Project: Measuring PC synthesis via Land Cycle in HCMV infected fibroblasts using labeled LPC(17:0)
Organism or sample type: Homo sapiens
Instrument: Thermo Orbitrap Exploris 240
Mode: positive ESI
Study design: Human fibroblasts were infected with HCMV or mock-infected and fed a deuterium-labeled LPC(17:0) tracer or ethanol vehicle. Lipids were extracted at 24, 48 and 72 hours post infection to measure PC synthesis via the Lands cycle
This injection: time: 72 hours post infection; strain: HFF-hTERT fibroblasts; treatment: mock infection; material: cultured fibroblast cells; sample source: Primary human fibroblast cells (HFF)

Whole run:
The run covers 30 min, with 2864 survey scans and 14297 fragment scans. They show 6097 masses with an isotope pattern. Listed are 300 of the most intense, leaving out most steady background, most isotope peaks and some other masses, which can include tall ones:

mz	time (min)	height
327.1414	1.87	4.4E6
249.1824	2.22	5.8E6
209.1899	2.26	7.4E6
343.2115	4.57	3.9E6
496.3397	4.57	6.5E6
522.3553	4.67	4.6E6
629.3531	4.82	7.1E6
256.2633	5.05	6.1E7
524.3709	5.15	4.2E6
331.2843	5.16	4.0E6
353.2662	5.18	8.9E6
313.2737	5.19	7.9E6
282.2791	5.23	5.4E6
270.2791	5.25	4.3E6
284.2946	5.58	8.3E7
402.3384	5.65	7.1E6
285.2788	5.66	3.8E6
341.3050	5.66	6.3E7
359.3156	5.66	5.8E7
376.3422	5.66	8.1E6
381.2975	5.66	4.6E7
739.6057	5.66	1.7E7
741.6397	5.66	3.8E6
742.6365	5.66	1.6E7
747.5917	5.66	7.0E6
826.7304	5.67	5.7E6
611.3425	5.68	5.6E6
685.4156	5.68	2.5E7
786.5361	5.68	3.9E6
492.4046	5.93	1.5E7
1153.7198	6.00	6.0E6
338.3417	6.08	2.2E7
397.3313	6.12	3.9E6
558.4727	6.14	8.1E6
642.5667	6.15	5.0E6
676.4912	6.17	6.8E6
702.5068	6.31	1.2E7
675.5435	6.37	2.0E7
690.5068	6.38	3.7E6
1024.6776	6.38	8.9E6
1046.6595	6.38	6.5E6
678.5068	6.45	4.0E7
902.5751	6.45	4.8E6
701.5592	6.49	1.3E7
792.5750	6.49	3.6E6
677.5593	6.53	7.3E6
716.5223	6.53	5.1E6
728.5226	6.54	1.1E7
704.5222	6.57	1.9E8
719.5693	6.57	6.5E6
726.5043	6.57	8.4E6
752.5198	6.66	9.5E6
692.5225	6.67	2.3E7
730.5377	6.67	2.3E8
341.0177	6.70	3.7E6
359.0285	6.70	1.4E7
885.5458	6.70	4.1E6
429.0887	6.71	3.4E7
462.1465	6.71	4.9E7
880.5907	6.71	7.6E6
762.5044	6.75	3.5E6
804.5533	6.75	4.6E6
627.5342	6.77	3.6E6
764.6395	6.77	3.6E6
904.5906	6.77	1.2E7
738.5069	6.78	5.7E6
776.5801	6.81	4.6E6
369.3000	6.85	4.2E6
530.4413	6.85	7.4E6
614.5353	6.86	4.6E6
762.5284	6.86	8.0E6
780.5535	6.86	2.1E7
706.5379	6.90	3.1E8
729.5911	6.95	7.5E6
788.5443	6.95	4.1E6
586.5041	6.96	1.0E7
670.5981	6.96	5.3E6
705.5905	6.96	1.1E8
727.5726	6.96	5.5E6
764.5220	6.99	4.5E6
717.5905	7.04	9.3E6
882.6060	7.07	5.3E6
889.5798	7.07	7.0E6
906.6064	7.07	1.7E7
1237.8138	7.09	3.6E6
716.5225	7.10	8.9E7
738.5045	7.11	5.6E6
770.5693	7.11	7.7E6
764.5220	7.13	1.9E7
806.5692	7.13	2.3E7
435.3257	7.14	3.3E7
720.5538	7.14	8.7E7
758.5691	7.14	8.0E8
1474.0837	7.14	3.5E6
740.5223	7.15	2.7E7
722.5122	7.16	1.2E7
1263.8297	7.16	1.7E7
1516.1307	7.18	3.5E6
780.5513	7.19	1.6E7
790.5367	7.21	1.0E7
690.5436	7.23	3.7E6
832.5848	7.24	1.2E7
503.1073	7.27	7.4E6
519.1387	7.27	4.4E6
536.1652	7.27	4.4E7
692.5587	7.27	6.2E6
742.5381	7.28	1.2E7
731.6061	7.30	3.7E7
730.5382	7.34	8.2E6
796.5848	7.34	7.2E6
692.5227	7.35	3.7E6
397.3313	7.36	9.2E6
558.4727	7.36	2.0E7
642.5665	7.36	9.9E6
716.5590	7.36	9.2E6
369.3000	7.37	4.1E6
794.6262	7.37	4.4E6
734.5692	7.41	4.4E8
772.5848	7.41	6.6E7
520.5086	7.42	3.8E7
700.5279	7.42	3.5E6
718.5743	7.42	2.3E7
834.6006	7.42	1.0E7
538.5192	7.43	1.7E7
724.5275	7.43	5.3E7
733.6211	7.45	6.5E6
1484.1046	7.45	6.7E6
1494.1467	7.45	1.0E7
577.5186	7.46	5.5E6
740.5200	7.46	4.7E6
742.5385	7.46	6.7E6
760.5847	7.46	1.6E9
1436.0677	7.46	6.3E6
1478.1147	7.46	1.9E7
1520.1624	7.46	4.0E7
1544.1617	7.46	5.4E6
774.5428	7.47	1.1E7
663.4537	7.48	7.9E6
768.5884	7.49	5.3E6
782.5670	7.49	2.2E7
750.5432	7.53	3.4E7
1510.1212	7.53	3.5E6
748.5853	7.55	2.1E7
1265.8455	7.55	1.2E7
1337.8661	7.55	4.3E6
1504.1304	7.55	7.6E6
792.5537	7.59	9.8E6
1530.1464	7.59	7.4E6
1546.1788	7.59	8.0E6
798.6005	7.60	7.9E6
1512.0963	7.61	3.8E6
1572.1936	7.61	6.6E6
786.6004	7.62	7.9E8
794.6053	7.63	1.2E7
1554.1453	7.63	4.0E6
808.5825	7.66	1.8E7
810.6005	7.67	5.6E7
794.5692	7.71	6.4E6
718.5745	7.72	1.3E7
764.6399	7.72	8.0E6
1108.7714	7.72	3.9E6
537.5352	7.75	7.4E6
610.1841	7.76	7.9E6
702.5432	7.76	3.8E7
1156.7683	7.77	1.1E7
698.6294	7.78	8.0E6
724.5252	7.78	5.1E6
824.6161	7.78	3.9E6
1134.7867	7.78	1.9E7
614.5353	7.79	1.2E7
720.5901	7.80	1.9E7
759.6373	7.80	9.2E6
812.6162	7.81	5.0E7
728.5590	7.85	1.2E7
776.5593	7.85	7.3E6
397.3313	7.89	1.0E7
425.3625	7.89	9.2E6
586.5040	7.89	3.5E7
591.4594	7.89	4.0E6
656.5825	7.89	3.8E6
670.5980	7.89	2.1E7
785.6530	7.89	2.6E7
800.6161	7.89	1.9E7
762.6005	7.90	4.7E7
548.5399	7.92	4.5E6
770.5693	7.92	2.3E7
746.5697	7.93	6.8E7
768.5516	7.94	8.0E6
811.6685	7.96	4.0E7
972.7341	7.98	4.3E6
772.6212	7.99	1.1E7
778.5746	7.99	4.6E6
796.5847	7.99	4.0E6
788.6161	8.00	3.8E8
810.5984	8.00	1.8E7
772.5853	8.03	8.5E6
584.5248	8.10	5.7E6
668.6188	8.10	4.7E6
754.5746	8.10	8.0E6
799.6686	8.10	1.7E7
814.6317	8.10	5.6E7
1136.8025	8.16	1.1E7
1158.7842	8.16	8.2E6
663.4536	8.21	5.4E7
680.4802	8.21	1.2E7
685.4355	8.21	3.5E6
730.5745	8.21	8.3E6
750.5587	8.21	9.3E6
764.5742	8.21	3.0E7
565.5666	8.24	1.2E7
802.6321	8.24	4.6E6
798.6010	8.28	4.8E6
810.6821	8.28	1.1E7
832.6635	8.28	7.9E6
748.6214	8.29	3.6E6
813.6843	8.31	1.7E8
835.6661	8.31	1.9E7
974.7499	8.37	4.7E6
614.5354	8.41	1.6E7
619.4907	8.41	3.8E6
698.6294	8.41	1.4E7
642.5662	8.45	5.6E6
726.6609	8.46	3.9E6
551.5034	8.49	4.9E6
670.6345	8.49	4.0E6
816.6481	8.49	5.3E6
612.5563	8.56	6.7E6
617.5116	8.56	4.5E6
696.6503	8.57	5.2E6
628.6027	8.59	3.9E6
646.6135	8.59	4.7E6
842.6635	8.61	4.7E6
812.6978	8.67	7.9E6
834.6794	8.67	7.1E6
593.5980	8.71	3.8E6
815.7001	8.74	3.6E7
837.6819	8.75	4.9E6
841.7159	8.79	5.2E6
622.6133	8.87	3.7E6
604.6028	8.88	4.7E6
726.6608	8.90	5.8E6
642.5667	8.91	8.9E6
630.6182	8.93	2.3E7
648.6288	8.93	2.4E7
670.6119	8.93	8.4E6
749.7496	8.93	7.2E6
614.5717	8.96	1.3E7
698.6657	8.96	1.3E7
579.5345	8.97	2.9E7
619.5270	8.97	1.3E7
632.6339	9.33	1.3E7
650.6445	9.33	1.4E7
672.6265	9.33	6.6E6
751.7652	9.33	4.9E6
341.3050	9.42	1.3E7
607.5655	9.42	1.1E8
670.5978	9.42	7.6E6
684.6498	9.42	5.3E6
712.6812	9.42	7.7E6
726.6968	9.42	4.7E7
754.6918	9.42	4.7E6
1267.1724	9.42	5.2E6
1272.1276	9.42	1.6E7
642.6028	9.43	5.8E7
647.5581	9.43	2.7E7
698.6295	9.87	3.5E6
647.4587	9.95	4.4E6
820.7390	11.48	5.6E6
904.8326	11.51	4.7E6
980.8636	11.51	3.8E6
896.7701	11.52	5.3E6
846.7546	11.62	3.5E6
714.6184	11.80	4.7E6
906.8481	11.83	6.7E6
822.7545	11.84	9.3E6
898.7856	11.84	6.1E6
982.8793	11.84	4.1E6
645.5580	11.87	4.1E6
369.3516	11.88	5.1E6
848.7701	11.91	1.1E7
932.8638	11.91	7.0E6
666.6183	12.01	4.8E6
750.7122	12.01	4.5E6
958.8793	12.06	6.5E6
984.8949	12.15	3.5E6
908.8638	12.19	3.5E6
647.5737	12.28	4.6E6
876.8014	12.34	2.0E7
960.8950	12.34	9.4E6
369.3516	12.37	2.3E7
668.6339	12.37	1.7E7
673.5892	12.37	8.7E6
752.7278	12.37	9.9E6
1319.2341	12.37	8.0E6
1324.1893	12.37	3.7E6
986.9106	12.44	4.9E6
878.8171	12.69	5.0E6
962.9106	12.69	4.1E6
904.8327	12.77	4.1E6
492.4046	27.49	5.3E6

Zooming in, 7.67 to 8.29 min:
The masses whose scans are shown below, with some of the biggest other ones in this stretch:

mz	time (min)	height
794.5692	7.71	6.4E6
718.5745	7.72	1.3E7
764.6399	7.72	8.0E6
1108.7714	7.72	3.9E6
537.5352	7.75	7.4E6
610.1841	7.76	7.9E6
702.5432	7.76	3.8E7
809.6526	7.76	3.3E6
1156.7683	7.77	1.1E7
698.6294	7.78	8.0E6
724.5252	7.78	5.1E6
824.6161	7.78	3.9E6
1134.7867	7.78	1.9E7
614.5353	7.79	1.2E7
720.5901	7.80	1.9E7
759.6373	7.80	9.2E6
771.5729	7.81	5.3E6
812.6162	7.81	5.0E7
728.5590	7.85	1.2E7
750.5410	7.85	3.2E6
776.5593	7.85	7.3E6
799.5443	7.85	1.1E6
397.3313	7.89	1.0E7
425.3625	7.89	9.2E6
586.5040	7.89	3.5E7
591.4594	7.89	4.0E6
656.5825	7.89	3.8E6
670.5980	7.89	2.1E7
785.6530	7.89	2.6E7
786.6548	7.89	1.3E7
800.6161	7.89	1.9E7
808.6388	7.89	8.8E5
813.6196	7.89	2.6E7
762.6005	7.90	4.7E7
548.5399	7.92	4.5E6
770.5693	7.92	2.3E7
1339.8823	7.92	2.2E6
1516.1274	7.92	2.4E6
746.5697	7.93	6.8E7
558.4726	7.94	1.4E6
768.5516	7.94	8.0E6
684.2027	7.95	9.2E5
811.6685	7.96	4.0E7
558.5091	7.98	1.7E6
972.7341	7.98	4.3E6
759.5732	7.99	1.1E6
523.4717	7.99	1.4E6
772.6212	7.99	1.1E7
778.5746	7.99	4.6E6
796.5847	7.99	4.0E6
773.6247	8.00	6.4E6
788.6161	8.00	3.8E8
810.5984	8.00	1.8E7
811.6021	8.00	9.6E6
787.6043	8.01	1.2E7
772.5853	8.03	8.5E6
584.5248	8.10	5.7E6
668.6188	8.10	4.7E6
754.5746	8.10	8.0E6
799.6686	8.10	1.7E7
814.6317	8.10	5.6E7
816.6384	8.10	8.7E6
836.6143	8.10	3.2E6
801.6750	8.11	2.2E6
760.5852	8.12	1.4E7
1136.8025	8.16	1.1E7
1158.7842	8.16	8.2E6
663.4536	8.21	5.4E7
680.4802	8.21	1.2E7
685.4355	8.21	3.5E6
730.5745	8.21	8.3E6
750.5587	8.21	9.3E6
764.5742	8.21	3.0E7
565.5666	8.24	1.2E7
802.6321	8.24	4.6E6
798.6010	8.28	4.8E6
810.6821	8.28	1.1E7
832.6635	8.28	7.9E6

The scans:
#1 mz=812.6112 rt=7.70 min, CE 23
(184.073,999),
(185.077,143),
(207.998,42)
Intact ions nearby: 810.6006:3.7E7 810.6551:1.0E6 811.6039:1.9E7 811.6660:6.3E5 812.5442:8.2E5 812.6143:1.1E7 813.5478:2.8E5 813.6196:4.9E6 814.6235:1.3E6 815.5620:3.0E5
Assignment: Best ion formula, uncertain: C44H88NNaO8P+. Another ion of the same compound would help confirm this. Estimated probability 0.74.
Peak assignments:
- 207.998 C3H8NNaO6P+

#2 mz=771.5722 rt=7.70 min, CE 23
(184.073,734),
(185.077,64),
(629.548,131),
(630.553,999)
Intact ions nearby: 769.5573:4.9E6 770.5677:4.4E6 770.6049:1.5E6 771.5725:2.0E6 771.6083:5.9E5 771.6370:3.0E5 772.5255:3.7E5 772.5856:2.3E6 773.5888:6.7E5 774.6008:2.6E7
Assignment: Composition C43H81NO8P+; not identified further. The selected precursor is its M+1 isotope peak.

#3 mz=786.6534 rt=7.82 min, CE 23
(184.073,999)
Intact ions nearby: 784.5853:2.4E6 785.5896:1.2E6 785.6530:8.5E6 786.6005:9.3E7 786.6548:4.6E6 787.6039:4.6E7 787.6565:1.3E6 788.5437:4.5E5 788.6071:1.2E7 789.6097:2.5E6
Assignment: Probably SM 40:2;O2, C45H89N2O6P, as [M+H]+. The selected precursor is its M+1 isotope peak. Estimated probability 0.89. The spectrum may be mixed.

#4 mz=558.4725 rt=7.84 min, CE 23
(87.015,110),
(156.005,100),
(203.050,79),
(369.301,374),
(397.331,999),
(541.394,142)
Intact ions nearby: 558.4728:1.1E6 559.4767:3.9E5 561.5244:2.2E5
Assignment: Best ion formula, uncertain: C32H64NO6+.
Peak assignments:
- 369.301 C22H41O4+
- 397.331 C24H45O4+

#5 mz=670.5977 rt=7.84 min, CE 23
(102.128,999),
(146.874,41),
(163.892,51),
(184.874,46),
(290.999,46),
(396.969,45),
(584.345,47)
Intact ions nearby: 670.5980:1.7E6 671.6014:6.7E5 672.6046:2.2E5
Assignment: Best ion formula, uncertain: C40H80NO6+. Estimated probability 0.51.
Peak assignments:
- 102.128 C6H16N+

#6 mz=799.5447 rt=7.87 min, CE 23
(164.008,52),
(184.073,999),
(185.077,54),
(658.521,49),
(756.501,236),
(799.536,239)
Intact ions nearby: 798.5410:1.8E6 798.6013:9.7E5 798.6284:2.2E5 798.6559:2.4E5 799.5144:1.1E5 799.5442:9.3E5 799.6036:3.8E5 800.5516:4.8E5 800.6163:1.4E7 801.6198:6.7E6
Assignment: Best ion formula, uncertain: C45H78NNaO7P+. The selected precursor is its M+1 isotope peak. Estimated probability 0.83.

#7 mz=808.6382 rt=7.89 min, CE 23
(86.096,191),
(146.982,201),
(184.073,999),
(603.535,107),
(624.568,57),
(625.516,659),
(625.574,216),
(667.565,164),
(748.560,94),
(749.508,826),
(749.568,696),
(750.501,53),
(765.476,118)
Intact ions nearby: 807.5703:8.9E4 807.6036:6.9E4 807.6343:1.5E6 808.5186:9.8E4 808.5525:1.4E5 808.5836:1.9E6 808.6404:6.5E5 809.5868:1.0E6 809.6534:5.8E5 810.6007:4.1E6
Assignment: Composition C45H89N2NaO6P+; not identified further. The selected precursor is its M+1 isotope peak. The spectrum may be mixed.

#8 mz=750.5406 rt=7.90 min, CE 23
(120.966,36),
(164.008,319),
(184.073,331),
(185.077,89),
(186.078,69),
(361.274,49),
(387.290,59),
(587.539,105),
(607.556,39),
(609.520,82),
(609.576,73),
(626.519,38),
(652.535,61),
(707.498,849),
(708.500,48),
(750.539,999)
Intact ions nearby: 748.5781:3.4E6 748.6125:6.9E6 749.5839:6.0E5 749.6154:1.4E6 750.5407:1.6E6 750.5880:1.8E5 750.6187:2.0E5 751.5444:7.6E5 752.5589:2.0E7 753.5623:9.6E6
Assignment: Best ion formula, uncertain: C41H78NNaO7P+. Estimated probability 0.85.
Peak assignments:
- 164.008 C2H8NNaO4P+
- 361.274 C23H37O3+
- 387.290 C25H39O3+
- 587.539 C39H71O3+
- 609.520 C39H70NaO3+
- 707.498 C39H73NaO7P+ (loss of C2H5N)
- 750.539 C41H78NNaO7P+ (precursor)

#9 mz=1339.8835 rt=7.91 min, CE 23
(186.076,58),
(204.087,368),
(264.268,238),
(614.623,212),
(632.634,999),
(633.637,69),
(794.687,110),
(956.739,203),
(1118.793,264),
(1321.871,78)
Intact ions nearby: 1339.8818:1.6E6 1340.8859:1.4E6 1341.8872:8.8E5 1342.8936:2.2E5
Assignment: Composition C68H127N2O23+; not identified further. Much of the strong signal is not assigned to this ion.

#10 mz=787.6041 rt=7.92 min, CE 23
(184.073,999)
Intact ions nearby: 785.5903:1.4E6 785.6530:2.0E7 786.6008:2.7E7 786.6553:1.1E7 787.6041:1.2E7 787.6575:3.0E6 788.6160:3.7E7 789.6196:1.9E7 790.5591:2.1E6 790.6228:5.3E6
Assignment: Composition C44H85NO8P+; not identified further. The selected precursor is its M+1 isotope peak. Estimated probability 0.98.

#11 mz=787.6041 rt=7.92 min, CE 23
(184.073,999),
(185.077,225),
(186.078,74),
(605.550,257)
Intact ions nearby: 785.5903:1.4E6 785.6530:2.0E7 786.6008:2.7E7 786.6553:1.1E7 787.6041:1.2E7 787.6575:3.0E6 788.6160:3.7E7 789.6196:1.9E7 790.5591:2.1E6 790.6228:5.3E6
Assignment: Composition C44H85NO8P+; not identified further. The selected precursor is its M+1 isotope peak. Estimated probability 0.98.

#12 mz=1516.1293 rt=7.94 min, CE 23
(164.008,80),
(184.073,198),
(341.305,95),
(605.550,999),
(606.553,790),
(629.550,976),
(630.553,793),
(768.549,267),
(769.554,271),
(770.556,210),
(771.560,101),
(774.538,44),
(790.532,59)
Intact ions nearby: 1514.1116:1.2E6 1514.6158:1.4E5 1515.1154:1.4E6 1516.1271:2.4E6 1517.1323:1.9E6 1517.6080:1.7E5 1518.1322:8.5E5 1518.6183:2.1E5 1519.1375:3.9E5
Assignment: Best ion formula, uncertain: C84H161N2O16P2+. Another ion of the same compound would help confirm this. Much of the strong signal is not assigned to this ion.

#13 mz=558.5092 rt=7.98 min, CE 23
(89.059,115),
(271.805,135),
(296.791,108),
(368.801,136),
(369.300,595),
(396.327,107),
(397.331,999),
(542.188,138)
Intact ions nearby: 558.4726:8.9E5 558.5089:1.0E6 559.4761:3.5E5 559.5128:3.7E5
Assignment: Formula candidates: C33H68NO5+, score 0.10. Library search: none.

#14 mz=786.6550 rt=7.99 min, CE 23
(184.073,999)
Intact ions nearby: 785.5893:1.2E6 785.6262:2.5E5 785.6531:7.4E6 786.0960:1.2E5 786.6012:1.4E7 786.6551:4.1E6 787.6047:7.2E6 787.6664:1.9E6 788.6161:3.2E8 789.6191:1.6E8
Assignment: Probably SM 40:2;O2, C45H89N2O6P, as [M+H]+. The selected precursor is its M+1 isotope peak. Estimated probability 0.85. The spectrum may be mixed.

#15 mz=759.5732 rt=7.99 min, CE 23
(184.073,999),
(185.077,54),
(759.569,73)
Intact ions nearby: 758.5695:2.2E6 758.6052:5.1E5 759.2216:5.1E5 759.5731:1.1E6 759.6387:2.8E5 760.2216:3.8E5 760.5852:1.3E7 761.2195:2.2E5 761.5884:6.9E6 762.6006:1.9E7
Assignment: Lipid PC 34:2 (C42H80NO8P, [M+H]+); chains and positions are not fixed. The selected precursor is its M+1 isotope peak. Estimated probability 0.92. The spectrum may be mixed.

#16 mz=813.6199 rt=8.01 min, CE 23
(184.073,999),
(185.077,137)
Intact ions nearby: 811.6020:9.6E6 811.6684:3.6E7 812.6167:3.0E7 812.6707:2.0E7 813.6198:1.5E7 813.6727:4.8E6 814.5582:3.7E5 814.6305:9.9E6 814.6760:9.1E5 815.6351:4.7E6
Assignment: Lipid PC 38:3 (C46H86NO8P, [M+H]+); chains and positions are not fixed. The selected precursor is its M+1 isotope peak. Estimated probability 0.92.

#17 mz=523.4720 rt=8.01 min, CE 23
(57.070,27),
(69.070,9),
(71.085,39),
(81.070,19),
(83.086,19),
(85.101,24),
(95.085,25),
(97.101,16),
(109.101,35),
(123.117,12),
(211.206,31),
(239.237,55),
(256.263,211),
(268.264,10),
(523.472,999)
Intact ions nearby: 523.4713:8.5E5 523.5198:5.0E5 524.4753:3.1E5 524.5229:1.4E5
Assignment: Best ion formula, uncertain: C33H63O4+. This spectrum alone may not be enough to confirm it. Estimated probability 0.83.
Peak assignments:
- 57.070 C4H9+
- 69.070 C5H9+
- 71.085 C5H11+
- 81.070 C6H9+
- 83.086 C6H11+
- 85.101 C6H13+
- 95.085 C7H11+
- 97.101 C7H13+
- 109.101 C8H13+
- 123.117 C9H15+
- 211.206 C14H27O+
- 239.237 C16H31O+
- 523.472 C33H63O4+ (precursor)

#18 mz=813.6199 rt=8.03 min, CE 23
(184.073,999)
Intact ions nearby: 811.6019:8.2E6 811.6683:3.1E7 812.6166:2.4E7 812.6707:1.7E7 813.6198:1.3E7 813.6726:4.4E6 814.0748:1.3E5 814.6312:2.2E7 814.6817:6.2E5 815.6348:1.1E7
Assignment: Lipid PC 38:3 (C46H86NO8P, [M+H]+); chains and positions are not fixed. The selected precursor is its M+1 isotope peak. Estimated probability 0.92.

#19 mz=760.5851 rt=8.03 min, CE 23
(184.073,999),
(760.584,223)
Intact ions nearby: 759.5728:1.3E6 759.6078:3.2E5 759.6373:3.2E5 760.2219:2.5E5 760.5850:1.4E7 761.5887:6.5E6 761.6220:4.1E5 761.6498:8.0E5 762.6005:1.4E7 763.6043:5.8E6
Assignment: Likely formula C42H82NO8P ([M+H]+, ion C42H83NO8P+). Estimated probability 0.90.
Peak assignments:
- 184.073 C5H15NO4P+
- 760.584 C42H83NO8P+ (precursor)

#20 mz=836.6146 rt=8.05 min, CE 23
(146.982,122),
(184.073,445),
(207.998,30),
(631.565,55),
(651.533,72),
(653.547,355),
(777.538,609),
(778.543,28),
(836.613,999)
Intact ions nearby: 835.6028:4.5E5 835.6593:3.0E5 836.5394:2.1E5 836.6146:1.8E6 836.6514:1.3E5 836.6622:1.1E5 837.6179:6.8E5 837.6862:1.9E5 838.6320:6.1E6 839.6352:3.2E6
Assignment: Best ion formula, uncertain: C48H87NO8P+. Estimated probability 0.80.
Peak assignments:
- 184.073 C5H15NO4P+
- 631.565 C41H75O4+
- 653.547 C36H78O7P+
- 836.613 C48H87NO8P+ (precursor)

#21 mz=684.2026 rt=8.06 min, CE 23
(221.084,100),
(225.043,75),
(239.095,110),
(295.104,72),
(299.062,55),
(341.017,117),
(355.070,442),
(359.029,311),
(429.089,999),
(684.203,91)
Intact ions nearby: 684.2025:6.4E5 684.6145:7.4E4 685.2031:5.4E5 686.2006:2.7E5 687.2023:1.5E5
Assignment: Likely siloxane background ion. Estimated probability 0.95.

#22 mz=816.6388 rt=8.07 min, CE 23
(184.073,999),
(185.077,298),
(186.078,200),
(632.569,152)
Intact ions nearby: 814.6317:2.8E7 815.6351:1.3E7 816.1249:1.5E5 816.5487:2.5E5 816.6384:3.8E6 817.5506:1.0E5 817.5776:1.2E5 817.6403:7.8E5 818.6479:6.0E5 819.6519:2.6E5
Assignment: Probably PC 38:2, C46H88NO8P, as [M+H]+. The selected precursor is its M+2 isotope peak. Estimated probability 0.85.

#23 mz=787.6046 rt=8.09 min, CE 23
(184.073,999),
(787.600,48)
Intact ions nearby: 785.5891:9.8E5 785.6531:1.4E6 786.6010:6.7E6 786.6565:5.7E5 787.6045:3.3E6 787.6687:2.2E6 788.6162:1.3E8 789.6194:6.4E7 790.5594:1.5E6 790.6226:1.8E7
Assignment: Composition C44H85NO8P+; not identified further. The selected precursor is its M+1 isotope peak. Estimated probability 0.98.

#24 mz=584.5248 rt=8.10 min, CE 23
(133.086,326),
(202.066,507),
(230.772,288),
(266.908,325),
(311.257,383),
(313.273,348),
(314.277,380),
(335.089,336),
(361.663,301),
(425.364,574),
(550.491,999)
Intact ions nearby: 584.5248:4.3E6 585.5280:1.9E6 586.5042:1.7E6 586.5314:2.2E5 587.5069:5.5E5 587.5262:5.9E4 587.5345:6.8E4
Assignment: Best ion formula, uncertain: C35H70NO5+.

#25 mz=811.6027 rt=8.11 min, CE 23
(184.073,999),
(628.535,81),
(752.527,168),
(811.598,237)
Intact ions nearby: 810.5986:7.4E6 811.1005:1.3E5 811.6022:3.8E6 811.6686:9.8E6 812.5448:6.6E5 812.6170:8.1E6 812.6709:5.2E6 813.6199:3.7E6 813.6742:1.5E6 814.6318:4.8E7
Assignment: Probably PC 38:4, C46H84NO8P, as [M+H]+. The selected precursor is its M+1 isotope peak. Estimated probability 0.81. The spectrum may be mixed.

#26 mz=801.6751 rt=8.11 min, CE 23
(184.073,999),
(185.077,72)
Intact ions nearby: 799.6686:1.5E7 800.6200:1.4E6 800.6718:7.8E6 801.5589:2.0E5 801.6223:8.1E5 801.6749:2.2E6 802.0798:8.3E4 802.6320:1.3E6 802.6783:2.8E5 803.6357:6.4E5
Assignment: Probably SM 41:2;O2, C46H91N2O6P, as [M+H]+. The selected precursor is its M+2 isotope peak. Estimated probability 0.84.

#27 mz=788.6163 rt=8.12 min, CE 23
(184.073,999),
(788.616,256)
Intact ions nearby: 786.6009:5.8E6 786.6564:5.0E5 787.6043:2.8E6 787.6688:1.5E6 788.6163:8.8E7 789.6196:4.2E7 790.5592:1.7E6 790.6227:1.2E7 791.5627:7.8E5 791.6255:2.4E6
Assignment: Probably PC 36:1, C44H86NO8P, as [M+H]+. A better scan would help confirm this. Estimated probability 0.88.
Peak assignments:
- 184.073 C5H15NO4P+
- 788.616 C44H87NO8P+ (precursor)

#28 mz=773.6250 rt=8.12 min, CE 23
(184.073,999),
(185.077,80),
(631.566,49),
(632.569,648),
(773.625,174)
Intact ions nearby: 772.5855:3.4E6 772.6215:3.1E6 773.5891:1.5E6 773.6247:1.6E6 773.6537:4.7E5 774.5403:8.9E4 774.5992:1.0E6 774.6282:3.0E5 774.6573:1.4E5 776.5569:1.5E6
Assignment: Probably PC O-36:2, C44H86NO7P, as [M+H]+. The selected precursor is its M+1 isotope peak. Estimated probability 0.77. The spectrum may be mixed.

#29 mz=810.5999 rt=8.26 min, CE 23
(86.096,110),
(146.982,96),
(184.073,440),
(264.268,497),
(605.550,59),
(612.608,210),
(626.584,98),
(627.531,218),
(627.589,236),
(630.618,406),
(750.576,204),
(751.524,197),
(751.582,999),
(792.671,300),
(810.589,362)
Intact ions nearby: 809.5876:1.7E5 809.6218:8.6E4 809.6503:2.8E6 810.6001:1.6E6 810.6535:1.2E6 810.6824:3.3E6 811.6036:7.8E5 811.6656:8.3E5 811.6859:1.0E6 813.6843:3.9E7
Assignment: Appears at about the same time as scan 27, and together they fit one molecule, C44H86NO8P, as [M+H]+ there and [M+Na]+ here. Without that clue: Best ion formula, uncertain: C46H85NO8P+. A better scan would help confirm this. The spectrum may be mixed.

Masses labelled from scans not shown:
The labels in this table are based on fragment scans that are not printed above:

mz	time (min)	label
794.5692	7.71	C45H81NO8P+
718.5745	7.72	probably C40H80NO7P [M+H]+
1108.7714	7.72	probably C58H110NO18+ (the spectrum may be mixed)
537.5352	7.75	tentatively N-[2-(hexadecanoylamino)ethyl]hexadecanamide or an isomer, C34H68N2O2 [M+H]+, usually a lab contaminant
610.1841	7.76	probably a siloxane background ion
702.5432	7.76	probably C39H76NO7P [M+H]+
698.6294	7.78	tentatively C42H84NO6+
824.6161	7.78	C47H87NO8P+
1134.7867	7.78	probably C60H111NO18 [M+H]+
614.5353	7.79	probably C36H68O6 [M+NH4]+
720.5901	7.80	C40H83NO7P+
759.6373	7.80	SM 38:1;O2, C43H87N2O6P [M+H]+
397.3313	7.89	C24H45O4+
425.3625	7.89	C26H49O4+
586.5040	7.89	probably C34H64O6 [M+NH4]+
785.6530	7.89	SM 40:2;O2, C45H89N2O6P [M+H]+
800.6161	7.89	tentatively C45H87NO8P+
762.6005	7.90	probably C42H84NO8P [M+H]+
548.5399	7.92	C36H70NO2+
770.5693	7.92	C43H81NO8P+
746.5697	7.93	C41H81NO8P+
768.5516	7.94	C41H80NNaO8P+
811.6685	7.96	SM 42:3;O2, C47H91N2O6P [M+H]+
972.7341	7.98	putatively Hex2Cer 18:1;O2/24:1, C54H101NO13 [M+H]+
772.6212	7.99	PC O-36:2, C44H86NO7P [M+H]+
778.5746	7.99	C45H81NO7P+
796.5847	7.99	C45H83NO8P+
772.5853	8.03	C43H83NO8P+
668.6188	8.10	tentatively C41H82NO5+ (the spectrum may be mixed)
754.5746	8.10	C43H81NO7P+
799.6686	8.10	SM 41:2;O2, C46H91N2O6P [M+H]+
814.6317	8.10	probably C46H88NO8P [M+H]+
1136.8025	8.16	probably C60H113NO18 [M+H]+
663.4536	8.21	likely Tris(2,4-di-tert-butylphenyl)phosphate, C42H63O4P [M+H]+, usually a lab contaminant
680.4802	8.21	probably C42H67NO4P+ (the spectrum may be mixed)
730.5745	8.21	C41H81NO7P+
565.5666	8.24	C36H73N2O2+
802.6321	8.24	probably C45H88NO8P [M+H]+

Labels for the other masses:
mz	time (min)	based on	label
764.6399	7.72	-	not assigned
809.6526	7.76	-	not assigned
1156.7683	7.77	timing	probably [M+Na]+ of the molecule that gives 1134.7867 (C60H111NO18)
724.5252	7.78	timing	probably [M+Na]+ of the molecule that gives 702.5432 (C39H76NO7P)
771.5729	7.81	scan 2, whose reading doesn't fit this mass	not assigned
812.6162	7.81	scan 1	tentatively C44H88NNaO8P+
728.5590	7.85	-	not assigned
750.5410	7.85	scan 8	tentatively C41H78NNaO7P+
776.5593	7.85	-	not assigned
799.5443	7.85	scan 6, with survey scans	probably an isotope peak of 798.5412
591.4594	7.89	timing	probably [M+Na]+ of the molecule that gives 586.5040 (C34H64O6)
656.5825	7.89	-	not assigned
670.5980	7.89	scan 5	tentatively C40H80NO6+
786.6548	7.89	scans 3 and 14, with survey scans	probably an isotope peak of 785.6530
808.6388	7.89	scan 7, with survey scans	probably an isotope peak of 807.6347
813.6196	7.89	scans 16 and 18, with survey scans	probably an isotope peak of 812.6162
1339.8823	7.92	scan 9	probably C68H127N2O23+ (the spectrum may be mixed)
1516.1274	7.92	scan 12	tentatively C84H161N2O16P2+ (the spectrum may be mixed)
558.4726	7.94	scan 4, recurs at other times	tentatively C32H64NO6+ (perhaps background, or a peak's tail)
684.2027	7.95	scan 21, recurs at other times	probably a siloxane background ion (perhaps background, or a peak's tail)
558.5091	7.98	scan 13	not assigned
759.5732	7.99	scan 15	perhaps an isotope peak of C42H81NO8P+
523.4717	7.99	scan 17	tentatively C33H63O4+
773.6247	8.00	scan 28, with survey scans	probably an isotope peak of 772.6212
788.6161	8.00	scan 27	likely PC 36:1, C44H86NO8P [M+H]+
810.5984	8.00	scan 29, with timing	tentatively C46H85NO8P+ (the spectrum may be mixed), though it may just be [M+Na]+ of the molecule that gives 788.6161 (likely PC 36:1)
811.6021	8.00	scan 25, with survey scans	probably an isotope peak of 810.5984
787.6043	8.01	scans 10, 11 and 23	perhaps an isotope peak of C44H85NO8P+
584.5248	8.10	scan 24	tentatively C35H70NO5+
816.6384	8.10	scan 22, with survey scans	probably an isotope peak of 814.6317
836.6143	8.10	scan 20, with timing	tentatively C48H87NO8P+, though it may just be [M+Na]+ of the molecule that gives 814.6317 (C46H88NO8P)
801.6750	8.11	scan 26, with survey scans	probably an isotope peak of 799.6686
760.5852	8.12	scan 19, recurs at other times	probably C42H82NO8P [M+H]+ (perhaps background, or a peak's tail)
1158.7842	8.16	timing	probably [M+Na]+ of the molecule that gives 1136.8025 (C60H113NO18)
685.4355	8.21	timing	probably [M+Na]+ of the molecule that gives 663.4536 (likely Tris(2,4-di-tert-butylphenyl)phosphate), usually a lab contaminant
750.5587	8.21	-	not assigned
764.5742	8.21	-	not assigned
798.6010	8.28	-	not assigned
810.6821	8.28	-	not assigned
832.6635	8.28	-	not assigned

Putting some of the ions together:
- At 7.76 min, 2 masses probably come from one molecule, C39H76NO7P: 702.5432 [M+H]+ and 724.5252 [M+Na]+.
- At 7.78 min, 2 masses probably come from one molecule, C60H111NO18: 1134.7867 [M+H]+ and 1156.7683 [M+Na]+.
- At 7.89 min, 2 masses probably come from one molecule, C34H64O6: 586.5040 [M+NH4]+ and 591.4594 [M+Na]+.
- At 8.16 min, 2 masses probably come from one molecule, C60H113NO18: 1136.8025 [M+H]+ and 1158.7842 [M+Na]+.
- At 8.21 min, 2 masses probably come from one molecule, likely Tris(2,4-di-tert-butylphenyl)phosphate (C42H63O4P), usually a lab contaminant: 663.4536 [M+H]+ and 685.4355 [M+Na]+.